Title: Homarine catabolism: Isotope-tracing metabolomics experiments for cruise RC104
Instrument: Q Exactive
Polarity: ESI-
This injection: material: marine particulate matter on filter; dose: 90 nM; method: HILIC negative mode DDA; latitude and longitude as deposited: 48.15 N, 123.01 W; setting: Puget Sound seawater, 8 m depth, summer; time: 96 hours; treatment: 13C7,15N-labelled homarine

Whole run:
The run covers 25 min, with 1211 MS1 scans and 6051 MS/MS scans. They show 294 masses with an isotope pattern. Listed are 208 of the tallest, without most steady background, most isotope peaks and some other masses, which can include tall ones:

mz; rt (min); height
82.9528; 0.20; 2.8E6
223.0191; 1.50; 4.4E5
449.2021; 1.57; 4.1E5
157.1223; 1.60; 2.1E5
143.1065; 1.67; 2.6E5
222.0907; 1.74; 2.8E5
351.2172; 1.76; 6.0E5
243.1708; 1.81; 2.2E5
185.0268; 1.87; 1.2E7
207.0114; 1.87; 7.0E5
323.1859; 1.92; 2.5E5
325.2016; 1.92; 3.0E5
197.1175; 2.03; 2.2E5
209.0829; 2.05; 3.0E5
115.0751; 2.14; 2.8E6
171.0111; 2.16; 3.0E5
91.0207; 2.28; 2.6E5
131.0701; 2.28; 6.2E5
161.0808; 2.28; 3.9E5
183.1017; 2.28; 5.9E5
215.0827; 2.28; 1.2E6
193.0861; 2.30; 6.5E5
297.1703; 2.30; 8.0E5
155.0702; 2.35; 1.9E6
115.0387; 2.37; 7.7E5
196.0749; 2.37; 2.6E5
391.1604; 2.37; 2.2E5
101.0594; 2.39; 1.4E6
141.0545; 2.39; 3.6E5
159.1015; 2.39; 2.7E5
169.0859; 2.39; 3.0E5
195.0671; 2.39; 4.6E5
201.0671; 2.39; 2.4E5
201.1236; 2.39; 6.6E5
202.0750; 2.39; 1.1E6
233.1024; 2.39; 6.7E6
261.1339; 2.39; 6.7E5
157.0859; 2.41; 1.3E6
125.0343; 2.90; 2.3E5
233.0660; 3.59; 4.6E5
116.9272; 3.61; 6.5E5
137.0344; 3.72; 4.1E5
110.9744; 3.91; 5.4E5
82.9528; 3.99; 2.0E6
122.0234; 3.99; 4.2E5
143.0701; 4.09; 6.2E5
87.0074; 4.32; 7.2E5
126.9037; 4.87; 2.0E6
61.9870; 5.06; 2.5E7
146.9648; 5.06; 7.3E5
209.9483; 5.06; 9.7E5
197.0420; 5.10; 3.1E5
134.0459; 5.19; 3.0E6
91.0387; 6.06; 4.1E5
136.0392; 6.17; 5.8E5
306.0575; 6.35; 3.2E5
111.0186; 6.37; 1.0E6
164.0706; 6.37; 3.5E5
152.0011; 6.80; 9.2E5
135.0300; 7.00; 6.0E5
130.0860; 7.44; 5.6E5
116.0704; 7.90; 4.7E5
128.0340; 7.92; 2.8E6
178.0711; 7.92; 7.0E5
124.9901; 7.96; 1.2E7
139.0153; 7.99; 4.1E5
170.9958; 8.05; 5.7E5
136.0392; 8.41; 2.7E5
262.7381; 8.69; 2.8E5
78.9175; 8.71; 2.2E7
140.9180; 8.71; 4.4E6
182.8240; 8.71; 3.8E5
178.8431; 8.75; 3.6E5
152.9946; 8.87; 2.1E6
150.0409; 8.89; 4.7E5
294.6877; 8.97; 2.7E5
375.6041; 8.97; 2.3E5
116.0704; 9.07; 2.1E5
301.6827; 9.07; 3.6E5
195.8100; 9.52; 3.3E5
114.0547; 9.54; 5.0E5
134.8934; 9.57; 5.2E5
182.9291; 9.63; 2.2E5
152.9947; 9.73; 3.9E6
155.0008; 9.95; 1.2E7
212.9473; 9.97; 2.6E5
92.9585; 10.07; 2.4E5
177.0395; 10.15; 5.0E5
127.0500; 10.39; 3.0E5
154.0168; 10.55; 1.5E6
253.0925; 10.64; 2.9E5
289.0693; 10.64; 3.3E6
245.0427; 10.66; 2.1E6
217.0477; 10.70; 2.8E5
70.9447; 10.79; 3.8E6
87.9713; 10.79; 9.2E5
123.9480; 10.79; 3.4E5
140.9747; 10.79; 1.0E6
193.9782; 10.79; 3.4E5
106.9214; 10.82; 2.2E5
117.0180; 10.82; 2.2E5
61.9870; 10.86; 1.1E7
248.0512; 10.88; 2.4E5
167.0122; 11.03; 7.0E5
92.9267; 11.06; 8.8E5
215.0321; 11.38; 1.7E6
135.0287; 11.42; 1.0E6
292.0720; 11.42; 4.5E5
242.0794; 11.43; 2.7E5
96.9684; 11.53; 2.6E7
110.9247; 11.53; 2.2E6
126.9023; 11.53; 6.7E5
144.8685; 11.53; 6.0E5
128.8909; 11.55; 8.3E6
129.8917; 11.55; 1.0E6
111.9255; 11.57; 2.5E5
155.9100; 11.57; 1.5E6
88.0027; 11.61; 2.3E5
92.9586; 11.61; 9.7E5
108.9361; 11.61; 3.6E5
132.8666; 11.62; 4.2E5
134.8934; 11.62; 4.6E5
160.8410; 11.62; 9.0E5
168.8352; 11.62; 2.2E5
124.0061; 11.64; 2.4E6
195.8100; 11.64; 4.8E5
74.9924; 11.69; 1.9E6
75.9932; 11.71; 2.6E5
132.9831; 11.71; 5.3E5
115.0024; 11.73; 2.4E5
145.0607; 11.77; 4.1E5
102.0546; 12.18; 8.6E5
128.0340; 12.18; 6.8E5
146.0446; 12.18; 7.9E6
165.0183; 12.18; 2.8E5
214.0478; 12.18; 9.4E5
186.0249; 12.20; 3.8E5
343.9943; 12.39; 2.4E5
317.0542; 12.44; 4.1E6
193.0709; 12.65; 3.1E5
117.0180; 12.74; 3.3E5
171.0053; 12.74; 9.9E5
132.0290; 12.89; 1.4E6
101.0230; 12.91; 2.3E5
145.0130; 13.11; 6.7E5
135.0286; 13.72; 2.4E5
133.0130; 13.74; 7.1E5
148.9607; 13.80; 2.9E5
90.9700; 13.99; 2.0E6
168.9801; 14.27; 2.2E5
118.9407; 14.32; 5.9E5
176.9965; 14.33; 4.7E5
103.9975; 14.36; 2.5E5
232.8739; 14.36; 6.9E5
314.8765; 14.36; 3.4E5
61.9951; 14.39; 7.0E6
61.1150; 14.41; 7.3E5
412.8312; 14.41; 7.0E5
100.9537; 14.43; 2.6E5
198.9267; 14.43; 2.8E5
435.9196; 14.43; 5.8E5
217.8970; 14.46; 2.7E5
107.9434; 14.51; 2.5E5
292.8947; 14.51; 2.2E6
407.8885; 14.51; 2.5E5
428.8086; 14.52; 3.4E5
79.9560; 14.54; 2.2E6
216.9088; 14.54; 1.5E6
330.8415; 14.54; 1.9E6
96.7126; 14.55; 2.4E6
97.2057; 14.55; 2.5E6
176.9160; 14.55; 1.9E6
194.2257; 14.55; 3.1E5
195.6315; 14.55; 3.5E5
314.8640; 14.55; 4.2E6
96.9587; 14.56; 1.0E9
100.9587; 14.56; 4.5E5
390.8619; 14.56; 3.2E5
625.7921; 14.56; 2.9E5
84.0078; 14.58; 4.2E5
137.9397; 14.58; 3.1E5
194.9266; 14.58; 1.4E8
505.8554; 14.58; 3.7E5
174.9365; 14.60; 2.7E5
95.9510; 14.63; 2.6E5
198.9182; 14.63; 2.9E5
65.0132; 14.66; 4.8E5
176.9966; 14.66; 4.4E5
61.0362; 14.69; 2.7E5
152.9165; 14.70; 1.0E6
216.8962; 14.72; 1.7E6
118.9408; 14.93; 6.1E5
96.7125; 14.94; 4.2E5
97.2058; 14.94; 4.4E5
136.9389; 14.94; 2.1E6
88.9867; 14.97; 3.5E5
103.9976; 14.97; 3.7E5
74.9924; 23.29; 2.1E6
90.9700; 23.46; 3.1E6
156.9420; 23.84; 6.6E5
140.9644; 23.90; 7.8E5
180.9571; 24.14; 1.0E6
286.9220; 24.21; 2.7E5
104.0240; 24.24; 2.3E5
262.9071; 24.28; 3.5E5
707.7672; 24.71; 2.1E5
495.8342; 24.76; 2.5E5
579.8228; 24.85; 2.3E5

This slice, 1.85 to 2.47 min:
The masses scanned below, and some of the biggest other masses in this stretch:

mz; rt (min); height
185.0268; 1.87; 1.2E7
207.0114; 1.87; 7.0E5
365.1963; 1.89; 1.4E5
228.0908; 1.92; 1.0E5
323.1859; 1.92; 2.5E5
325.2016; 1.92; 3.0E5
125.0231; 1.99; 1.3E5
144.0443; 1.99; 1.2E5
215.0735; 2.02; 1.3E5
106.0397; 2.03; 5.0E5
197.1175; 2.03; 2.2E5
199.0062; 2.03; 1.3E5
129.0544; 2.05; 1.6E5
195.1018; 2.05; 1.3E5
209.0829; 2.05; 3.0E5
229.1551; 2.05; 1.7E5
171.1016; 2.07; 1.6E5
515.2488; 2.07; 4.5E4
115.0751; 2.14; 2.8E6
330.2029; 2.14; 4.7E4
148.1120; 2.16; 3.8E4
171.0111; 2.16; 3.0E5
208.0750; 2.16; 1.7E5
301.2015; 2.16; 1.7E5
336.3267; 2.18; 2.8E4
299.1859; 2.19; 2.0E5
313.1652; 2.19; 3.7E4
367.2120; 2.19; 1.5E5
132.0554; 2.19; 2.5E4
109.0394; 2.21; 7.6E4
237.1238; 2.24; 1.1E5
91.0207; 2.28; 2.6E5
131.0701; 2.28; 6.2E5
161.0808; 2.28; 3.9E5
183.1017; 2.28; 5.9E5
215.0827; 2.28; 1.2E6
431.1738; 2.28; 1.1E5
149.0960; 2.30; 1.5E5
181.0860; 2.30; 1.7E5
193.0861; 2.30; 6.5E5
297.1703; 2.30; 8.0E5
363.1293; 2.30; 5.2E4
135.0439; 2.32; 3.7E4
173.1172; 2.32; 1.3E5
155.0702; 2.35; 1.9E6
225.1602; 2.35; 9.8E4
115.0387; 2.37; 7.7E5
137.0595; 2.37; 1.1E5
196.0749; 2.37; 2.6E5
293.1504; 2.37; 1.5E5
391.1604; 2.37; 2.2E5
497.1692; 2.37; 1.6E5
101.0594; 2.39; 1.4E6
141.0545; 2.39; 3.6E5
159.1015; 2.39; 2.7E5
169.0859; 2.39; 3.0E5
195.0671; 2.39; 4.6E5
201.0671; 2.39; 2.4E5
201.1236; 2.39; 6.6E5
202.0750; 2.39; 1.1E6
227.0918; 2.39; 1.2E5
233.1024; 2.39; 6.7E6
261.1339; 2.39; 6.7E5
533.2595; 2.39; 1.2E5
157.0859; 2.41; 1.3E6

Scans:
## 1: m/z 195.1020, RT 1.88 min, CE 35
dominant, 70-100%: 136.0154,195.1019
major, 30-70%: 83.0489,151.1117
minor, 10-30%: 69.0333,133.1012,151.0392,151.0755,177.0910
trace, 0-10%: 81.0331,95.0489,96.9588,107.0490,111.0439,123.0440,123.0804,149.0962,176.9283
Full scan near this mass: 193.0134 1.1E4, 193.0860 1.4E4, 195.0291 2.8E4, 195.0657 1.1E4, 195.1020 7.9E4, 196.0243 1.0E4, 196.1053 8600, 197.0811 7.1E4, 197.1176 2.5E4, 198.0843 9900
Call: Ion formula C11H15O3-; adduct and structure open.
Assigned peaks:
69.0333 C4H5O-
81.0331 C5H5O-
83.0489 C5H7O-
95.0489 C6H7O-
107.0490 C7H7O- (C4H8O2 lost)
111.0439 C6H7O2- (C5H8O lost)
123.0440 C7H7O2- (C4H8O lost)
123.0804 C8H11O- (C3H4O2 lost)
133.1012 C10H13- (CH2O3 lost)
149.0962 C10H13O- (CH2O2 lost)
151.0392 C8H7O3- (C3H8 lost)
151.0755 C9H11O2- (C2H4O lost)
151.1117 C10H15O- (CO2 lost)
177.0910 C11H13O2- (H2O lost)
195.1019 C11H15O3- precursor

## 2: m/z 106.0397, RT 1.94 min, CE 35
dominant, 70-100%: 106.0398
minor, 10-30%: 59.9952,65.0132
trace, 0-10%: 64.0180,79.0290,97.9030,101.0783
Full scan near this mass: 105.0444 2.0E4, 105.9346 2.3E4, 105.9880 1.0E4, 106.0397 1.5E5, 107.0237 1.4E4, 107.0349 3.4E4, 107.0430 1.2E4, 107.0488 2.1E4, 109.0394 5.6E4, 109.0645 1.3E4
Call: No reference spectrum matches. No confident formula. Low-mass fragments fit 79.0290 C4H3N2-, 64.0180 C4H2N-.

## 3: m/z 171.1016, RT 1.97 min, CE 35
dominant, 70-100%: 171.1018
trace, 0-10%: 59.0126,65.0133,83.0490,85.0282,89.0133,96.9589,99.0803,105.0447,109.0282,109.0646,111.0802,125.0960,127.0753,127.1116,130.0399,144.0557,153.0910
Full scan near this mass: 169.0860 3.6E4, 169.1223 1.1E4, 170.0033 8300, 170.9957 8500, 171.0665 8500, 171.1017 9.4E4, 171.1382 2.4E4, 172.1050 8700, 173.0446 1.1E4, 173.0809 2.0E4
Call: Ion formula C9H15O3-; adduct and structure open.
Assigned peaks:
59.0126 C2H3O2-
83.0490 C5H7O- (C4H8O2 lost)
85.0282 C4H5O2- (C5H10O lost)
99.0803 C6H11O- (C3H4O2 lost)
109.0282 C6H5O2-
109.0646 C7H9O- (C2H6O2 lost)
111.0802 C7H11O- (C2H4O2 lost)
125.0960 C8H13O- (CH2O2 lost)
127.0753 C7H11O2- (C2H4O lost)
127.1116 C8H15O- (CO2 lost)
153.0910 C9H13O2- (H2O lost)
171.1018 C9H15O3- precursor

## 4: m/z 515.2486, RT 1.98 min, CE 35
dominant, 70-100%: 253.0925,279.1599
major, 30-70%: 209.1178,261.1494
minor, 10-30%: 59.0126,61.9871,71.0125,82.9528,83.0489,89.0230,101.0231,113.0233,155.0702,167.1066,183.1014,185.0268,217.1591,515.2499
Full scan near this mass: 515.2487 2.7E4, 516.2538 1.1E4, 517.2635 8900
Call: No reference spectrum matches. No confident formula. Low-mass fragments fit 167.1066 C10H15O2-, 155.0702 C8H11O3-, 113.0233 C5H5O3-, 101.0231 C4H5O3-, 89.0230 C3H5O3-, 71.0125 C3H3O2-, 59.0126 C2H3O2-. Possible markers: 89.0230 (lactate).

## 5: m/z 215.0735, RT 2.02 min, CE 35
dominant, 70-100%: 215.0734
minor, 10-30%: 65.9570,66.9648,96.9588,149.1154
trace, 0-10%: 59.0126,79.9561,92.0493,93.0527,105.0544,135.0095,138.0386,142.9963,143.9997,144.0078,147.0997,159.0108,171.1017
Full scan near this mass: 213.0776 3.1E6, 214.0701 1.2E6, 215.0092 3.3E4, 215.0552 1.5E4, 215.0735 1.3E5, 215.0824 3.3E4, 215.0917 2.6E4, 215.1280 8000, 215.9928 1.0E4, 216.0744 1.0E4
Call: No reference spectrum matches. No confident formula. Low-mass fragments fit 105.0544 C4H9O3-, 59.0126 C2H3O2-.

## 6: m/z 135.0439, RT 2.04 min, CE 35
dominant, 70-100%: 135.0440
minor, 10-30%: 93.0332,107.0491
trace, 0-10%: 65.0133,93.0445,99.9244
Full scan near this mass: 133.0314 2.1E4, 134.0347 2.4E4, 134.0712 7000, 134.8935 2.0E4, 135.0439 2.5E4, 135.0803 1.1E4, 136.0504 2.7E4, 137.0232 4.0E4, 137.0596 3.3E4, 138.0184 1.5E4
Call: Likely formula C8H8O2 ([M-H]-, ion C8H7O2-). The spectrum may be mixed.
Assigned peaks:
93.0332 C6H5O- (C2H2O lost)
107.0491 C7H7O- (CO lost)
135.0440 C8H7O2- precursor
Structure candidates for C8H8O2 [M-H]-, most likely first:
Phenylacetic acid, O=C(O)Cc1ccccc1: 27%
2'-Hydroxyacetophenone, CC(=O)c1ccccc1O: 5%
not listed: 68%

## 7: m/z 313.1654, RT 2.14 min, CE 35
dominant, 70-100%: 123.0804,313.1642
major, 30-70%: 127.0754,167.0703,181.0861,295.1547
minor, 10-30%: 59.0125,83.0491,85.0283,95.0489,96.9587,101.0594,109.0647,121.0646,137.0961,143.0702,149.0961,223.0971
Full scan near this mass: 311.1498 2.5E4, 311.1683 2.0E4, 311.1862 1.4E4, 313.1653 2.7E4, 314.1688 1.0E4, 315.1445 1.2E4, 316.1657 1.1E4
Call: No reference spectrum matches. No confident formula. Low-mass fragments fit 167.0703 C9H11O3-, 149.0961 C10H13O-, 143.0702 C7H11O3-, 137.0961 C9H13O-, 127.0754 C7H11O2-, 123.0804 C8H11O-, 121.0646 C8H9O-, 85.0283 C4H5O2-, 59.0125 C2H3O2-.

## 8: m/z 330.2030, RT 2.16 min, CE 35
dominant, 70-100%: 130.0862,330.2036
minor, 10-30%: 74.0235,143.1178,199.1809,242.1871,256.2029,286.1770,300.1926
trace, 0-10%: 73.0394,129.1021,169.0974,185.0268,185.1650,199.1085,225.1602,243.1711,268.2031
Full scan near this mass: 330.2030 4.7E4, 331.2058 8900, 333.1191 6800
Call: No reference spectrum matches. No confident formula. Low-mass fragments fit 143.1178 C7H15N2O-, 130.0862 C6H12NO2-, 129.1021 C6H13N2O-, 74.0235 C2H4NO2-, 73.0394 C2H5N2O-. Possible markers: 74.0235 (glycinate).

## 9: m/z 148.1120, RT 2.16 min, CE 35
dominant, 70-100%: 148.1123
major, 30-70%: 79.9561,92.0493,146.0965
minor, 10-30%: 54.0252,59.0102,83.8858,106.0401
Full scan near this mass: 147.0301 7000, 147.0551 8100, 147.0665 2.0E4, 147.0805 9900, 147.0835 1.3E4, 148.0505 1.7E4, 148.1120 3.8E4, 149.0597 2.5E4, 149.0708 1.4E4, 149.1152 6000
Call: Tentative composition C10H14N-. This scan alone may not settle the call.

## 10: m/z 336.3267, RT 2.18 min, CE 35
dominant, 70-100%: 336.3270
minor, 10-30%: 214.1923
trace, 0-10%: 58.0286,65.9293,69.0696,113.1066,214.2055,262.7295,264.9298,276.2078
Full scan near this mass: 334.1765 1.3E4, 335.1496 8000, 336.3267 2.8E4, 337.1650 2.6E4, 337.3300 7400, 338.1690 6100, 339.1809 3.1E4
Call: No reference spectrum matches. No confident formula. Low-mass fragments fit 113.1066 C6H13N2-, 69.0696 C5H9-, 58.0286 C2H4NO-.

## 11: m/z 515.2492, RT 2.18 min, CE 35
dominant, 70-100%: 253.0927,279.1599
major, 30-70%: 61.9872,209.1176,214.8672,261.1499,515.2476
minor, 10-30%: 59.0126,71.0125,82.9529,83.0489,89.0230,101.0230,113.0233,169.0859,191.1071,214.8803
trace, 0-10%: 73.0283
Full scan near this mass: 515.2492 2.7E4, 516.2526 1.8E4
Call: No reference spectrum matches. No confident formula. Low-mass fragments fit 169.0859 C9H13O3-, 113.0233 C5H5O3-, 101.0230 C4H5O3-, 89.0230 C3H5O3-, 73.0283 C3H5O2-, 71.0125 C3H3O2-, 59.0126 C2H3O2-. Possible markers: 113.0233 (hexuronic acid or hexose fragment), 89.0230 (lactate).

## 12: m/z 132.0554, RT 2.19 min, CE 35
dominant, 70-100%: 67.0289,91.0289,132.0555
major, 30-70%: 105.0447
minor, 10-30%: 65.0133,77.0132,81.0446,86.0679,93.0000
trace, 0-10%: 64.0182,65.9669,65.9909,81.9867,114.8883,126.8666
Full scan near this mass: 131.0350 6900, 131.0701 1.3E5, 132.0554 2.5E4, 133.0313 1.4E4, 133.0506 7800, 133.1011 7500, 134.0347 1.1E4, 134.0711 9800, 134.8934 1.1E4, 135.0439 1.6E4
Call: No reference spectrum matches. No confident formula. Precursor loses HCN to 105.0447. Low-mass fragments fit 105.0447 C6H5N2-, 91.0289 C5H3N2-, 64.0182 C4H2N-.

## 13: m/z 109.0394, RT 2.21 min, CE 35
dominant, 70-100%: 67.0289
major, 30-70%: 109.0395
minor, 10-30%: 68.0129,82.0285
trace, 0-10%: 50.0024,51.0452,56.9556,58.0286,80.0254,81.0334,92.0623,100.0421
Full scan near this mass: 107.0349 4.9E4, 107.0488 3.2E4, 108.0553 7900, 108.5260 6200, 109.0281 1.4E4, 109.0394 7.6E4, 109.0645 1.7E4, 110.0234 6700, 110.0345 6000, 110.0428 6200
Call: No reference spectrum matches. No confident formula. Precursor loses HCN to 82.0285, C2H2O to 67.0289. Low-mass fragments fit 82.0285 C4H4NO-, 68.0129 C3H2NO-, 67.0289 C3H3N2-.

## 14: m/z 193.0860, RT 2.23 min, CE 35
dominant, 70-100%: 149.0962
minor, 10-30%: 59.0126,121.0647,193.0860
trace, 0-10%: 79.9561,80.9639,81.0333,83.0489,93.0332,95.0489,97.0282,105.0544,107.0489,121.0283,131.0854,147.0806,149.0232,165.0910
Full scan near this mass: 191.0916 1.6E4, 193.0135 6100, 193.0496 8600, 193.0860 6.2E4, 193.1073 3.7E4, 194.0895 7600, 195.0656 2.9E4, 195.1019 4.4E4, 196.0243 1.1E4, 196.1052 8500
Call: Tentative composition C11H13O3-.
Assigned peaks:
59.0126 C2H3O2-
81.0333 C5H5O-
83.0489 C5H7O-
97.0282 C5H5O2- (C6H8O lost)
105.0544 C4H9O3- (C7H4 lost)
121.0283 C7H5O2- (C4H8O lost)
121.0647 C8H9O- (C3H4O2 lost)
131.0854 C10H11- (CH2O3 lost)
147.0806 C10H11O- (CH2O2 lost)
149.0232 C8H5O3- (C3H8 lost)
149.0962 C10H13O- (CO2 lost)
193.0860 C11H13O3- precursor

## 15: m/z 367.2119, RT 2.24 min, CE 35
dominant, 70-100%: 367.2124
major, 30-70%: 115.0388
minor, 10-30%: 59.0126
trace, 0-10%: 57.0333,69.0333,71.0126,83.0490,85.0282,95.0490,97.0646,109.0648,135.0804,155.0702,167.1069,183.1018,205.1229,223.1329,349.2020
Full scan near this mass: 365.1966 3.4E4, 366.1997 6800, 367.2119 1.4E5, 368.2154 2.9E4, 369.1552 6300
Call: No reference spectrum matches. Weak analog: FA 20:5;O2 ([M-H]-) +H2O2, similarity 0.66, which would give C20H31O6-. No confident formula. Low-mass fragments fit 155.0702 C8H11O3-, 135.0804 C9H11O-, 115.0388 C5H7O3-, 109.0648 C7H9O-, 85.0282 C4H5O2-, 71.0126 C3H3O2-, 59.0126 C2H3O2-, 57.0333 C3H5O-.

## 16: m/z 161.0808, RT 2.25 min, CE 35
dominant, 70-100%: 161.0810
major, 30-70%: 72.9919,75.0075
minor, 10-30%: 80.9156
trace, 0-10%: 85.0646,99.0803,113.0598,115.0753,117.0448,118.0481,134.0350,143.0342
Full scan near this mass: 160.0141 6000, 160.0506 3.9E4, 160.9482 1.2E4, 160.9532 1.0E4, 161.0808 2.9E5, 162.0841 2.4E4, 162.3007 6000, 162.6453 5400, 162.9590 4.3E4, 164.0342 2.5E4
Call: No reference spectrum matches. Ranked ion formulas (unconfirmed): C7H13O4- 0.89. If C7H13O4-: assigned product ions: 115.0753 C6H11O2-, 75.0075 C2H3O3-, 72.9919 C2HO3-. Precursor loses CH2O2 to 115.0753.

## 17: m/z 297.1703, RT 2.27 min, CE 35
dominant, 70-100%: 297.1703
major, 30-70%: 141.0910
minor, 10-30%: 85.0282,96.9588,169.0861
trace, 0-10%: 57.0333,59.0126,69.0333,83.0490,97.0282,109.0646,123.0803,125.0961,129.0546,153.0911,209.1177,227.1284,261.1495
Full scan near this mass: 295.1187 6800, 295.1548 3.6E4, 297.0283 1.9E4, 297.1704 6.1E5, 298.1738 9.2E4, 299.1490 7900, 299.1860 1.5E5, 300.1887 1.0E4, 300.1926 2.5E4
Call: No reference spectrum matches. No confident formula. Low-mass fragments fit 153.0911 C9H13O2-, 141.0910 C8H13O2-, 129.0546 C6H9O3-, 125.0961 C8H13O-, 123.0803 C8H11O-, 85.0282 C4H5O2-, 59.0126 C2H3O2-, 57.0333 C3H5O-.

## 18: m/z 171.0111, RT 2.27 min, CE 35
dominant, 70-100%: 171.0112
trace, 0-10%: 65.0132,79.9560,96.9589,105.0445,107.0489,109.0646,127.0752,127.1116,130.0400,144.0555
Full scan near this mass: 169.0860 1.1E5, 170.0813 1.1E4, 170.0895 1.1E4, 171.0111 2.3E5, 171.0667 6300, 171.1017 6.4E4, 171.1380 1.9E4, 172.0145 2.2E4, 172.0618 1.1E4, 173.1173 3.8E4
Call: Likely p-Toluenesulfonic acid, Cc1ccc(S(=O)(=O)O)cc1 (C7H8O3S, [M-H]-). Likely class: Benzene and substituted derivatives. This scan alone may not settle the call.
Assigned peaks:
107.0489 C7H7O- (O2S lost)
171.0112 C7H7O3S- precursor
Structure candidates for C7H8O3S [M-H]-, most likely first:
p-Toluenesulfonic acid, Cc1ccc(S(=O)(=O)O)cc1: 81%
2-Methylbenzenesulfonic acid, Cc1ccccc1S(=O)(=O)O: 5%
not listed: 14%

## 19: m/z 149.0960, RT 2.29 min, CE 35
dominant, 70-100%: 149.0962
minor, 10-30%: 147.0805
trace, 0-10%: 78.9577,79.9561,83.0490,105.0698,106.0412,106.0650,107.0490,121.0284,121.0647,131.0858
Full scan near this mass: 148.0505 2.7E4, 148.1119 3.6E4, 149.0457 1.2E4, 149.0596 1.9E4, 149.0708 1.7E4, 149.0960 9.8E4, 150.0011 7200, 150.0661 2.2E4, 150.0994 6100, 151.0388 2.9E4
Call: Tentative composition C10H13O-. May be an in-source fragment.

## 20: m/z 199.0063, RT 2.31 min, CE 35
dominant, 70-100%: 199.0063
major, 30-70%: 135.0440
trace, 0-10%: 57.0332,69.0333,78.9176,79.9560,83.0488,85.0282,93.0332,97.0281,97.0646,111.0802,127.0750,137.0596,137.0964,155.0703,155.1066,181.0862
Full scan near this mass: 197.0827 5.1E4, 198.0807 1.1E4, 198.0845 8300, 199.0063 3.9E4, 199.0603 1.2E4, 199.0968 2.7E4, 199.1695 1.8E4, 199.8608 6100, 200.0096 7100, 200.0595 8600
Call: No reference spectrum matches. Ranked ion formulas (unconfirmed): C8H7O4S- 0.87. Top candidate: [M-H]- of C8H8O4S. If C8H7O4S-: peaks explained: 135.0440 C8H7O2-, 97.0281 C5H5O2-, 93.0332 C6H5O-, 85.0282 C4H5O2-, 83.0488 C5H7O-, 69.0333 C4H5O-. The spectrum may be mixed.

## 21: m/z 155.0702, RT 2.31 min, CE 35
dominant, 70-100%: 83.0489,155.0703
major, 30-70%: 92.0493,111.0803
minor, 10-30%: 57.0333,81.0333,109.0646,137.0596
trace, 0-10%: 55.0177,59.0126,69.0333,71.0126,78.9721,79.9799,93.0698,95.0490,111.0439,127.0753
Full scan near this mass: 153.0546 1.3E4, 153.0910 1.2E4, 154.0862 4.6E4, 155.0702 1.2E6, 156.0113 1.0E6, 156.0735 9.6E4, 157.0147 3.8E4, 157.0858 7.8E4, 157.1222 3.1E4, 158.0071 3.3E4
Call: Tentative composition C8H11O3-.
Assigned peaks:
55.0177 C3H3O-
57.0333 C3H5O- (C5H6O2 lost)
59.0126 C2H3O2- (C6H8O lost)
69.0333 C4H5O- (C4H6O2 lost)
71.0126 C3H3O2- (C5H8O lost)
81.0333 C5H5O- (C3H6O2 lost)
83.0489 C5H7O- (C3H4O2 lost)
109.0646 C7H9O- (CH2O2 lost)
111.0439 C6H7O2- (C2H4O lost)
111.0803 C7H11O- (CO2 lost)
127.0753 C7H11O2- (CO lost)
137.0596 C8H9O2- (H2O lost)
155.0703 C8H11O3- precursor

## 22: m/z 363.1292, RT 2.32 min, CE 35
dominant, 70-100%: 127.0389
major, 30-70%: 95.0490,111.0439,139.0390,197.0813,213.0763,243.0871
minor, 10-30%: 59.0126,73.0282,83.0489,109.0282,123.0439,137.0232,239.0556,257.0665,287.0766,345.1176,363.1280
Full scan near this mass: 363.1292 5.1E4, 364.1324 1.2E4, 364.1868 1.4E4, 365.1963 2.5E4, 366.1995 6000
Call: Likely formula C15H24O10 ([M-H]-, ion C15H23O10-).
Assigned peaks:
59.0126 C2H3O2-
73.0282 C3H5O2-
83.0489 C5H7O-
95.0490 C6H7O-
109.0282 C6H5O2-
111.0439 C6H7O2-
123.0439 C7H7O2-
127.0389 C6H7O3-
137.0232 C7H5O3-
139.0390 C7H7O3-
363.1280 C15H23O10- precursor

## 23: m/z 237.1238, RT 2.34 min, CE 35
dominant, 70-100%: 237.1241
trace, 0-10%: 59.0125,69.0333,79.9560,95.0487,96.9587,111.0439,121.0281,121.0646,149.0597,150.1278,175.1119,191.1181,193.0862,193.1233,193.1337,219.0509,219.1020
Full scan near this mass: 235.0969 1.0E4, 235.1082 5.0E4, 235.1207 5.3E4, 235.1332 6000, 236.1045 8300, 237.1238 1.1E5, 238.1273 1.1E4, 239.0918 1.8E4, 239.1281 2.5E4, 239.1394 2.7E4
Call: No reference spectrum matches. No confident formula. Low-mass fragments fit 150.1278 C10H16N-, 121.0646 C8H9O-, 59.0125 C2H3O2-.

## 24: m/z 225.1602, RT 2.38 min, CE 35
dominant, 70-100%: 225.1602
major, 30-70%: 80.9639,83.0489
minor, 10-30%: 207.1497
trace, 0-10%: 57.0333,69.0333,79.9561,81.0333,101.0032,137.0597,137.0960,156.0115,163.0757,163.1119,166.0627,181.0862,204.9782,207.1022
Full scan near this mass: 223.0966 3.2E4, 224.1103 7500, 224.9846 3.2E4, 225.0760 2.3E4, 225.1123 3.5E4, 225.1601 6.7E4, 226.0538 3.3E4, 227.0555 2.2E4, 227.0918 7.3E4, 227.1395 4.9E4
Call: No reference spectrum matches. No confident formula. Low-mass fragments fit 163.1119 C11H15O-, 137.0960 C9H13O-, 57.0333 C3H5O-. The spectrum may be mixed.

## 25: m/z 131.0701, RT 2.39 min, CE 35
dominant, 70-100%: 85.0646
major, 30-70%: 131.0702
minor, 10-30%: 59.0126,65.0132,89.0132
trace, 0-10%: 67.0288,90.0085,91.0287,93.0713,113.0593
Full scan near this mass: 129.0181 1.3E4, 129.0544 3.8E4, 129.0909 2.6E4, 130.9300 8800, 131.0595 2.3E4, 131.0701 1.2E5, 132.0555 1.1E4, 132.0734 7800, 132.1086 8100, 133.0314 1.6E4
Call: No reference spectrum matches. No confident formula. Precursor loses CH2O2 to 85.0646. Low-mass fragments fit 59.0126 C2H3O2-.

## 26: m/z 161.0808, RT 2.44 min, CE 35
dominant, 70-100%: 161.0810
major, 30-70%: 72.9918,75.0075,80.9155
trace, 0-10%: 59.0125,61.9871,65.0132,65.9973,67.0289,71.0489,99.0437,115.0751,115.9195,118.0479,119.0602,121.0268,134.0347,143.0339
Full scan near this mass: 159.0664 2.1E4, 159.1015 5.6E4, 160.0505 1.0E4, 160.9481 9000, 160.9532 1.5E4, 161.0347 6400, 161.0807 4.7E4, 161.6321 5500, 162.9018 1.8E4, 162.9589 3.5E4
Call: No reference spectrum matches. No confident formula. Precursor loses CH2O2 to 115.0751. Low-mass fragments fit 119.0602 C7H7N2-, 75.0075 C2H3O3-, 72.9918 C2HO3-, 67.0289 C3H3N2-.

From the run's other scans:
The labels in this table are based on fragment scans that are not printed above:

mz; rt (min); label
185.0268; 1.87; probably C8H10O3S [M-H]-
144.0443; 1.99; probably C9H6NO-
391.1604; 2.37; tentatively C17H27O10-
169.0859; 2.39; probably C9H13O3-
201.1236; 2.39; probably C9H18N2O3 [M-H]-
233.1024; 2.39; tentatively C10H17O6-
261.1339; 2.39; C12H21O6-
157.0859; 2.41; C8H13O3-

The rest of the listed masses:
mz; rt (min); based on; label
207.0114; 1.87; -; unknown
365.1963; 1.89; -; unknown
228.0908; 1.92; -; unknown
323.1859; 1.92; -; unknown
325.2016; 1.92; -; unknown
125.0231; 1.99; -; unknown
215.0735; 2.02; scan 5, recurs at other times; unknown (perhaps background, or a peak's tail)
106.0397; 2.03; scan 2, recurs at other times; unknown (perhaps background, or a peak's tail)
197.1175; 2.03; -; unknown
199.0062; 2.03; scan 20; unknown
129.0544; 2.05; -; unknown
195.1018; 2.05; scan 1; C11H15O3-
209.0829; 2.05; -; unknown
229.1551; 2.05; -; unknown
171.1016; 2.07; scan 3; C9H15O3-
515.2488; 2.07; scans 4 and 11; unknown
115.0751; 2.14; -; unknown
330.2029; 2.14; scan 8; unknown
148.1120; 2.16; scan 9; tentatively C10H14N-
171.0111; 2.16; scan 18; likely p-Toluenesulfonic acid, C7H8O3S [M-H]-, usually a lab contaminant
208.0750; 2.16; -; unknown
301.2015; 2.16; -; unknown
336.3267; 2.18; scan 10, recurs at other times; unknown (perhaps background, or a peak's tail)
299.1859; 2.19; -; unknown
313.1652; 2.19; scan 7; unknown
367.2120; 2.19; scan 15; unknown
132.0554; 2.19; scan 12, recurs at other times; unknown (perhaps background, or a peak's tail)
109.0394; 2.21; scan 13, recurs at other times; unknown (perhaps background, or a peak's tail)
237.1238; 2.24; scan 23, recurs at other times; unknown (perhaps background, or a peak's tail)
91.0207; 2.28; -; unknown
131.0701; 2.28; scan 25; unknown
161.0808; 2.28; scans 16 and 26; unknown
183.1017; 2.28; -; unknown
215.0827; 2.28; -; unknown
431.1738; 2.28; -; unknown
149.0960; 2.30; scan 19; tentatively C10H13O-
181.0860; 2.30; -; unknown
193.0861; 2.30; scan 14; tentatively C11H13O3-
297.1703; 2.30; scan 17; unknown
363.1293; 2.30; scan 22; probably C15H24O10 [M-H]-
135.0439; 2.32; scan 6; probably C8H8O2 [M-H]- (the spectrum may be mixed)
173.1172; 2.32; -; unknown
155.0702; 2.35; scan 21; tentatively C8H11O3-
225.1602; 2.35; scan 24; unknown
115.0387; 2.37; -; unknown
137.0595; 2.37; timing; probably an in-source fragment of the molecule that gives 155.0702 (tentatively C8H11O3-)
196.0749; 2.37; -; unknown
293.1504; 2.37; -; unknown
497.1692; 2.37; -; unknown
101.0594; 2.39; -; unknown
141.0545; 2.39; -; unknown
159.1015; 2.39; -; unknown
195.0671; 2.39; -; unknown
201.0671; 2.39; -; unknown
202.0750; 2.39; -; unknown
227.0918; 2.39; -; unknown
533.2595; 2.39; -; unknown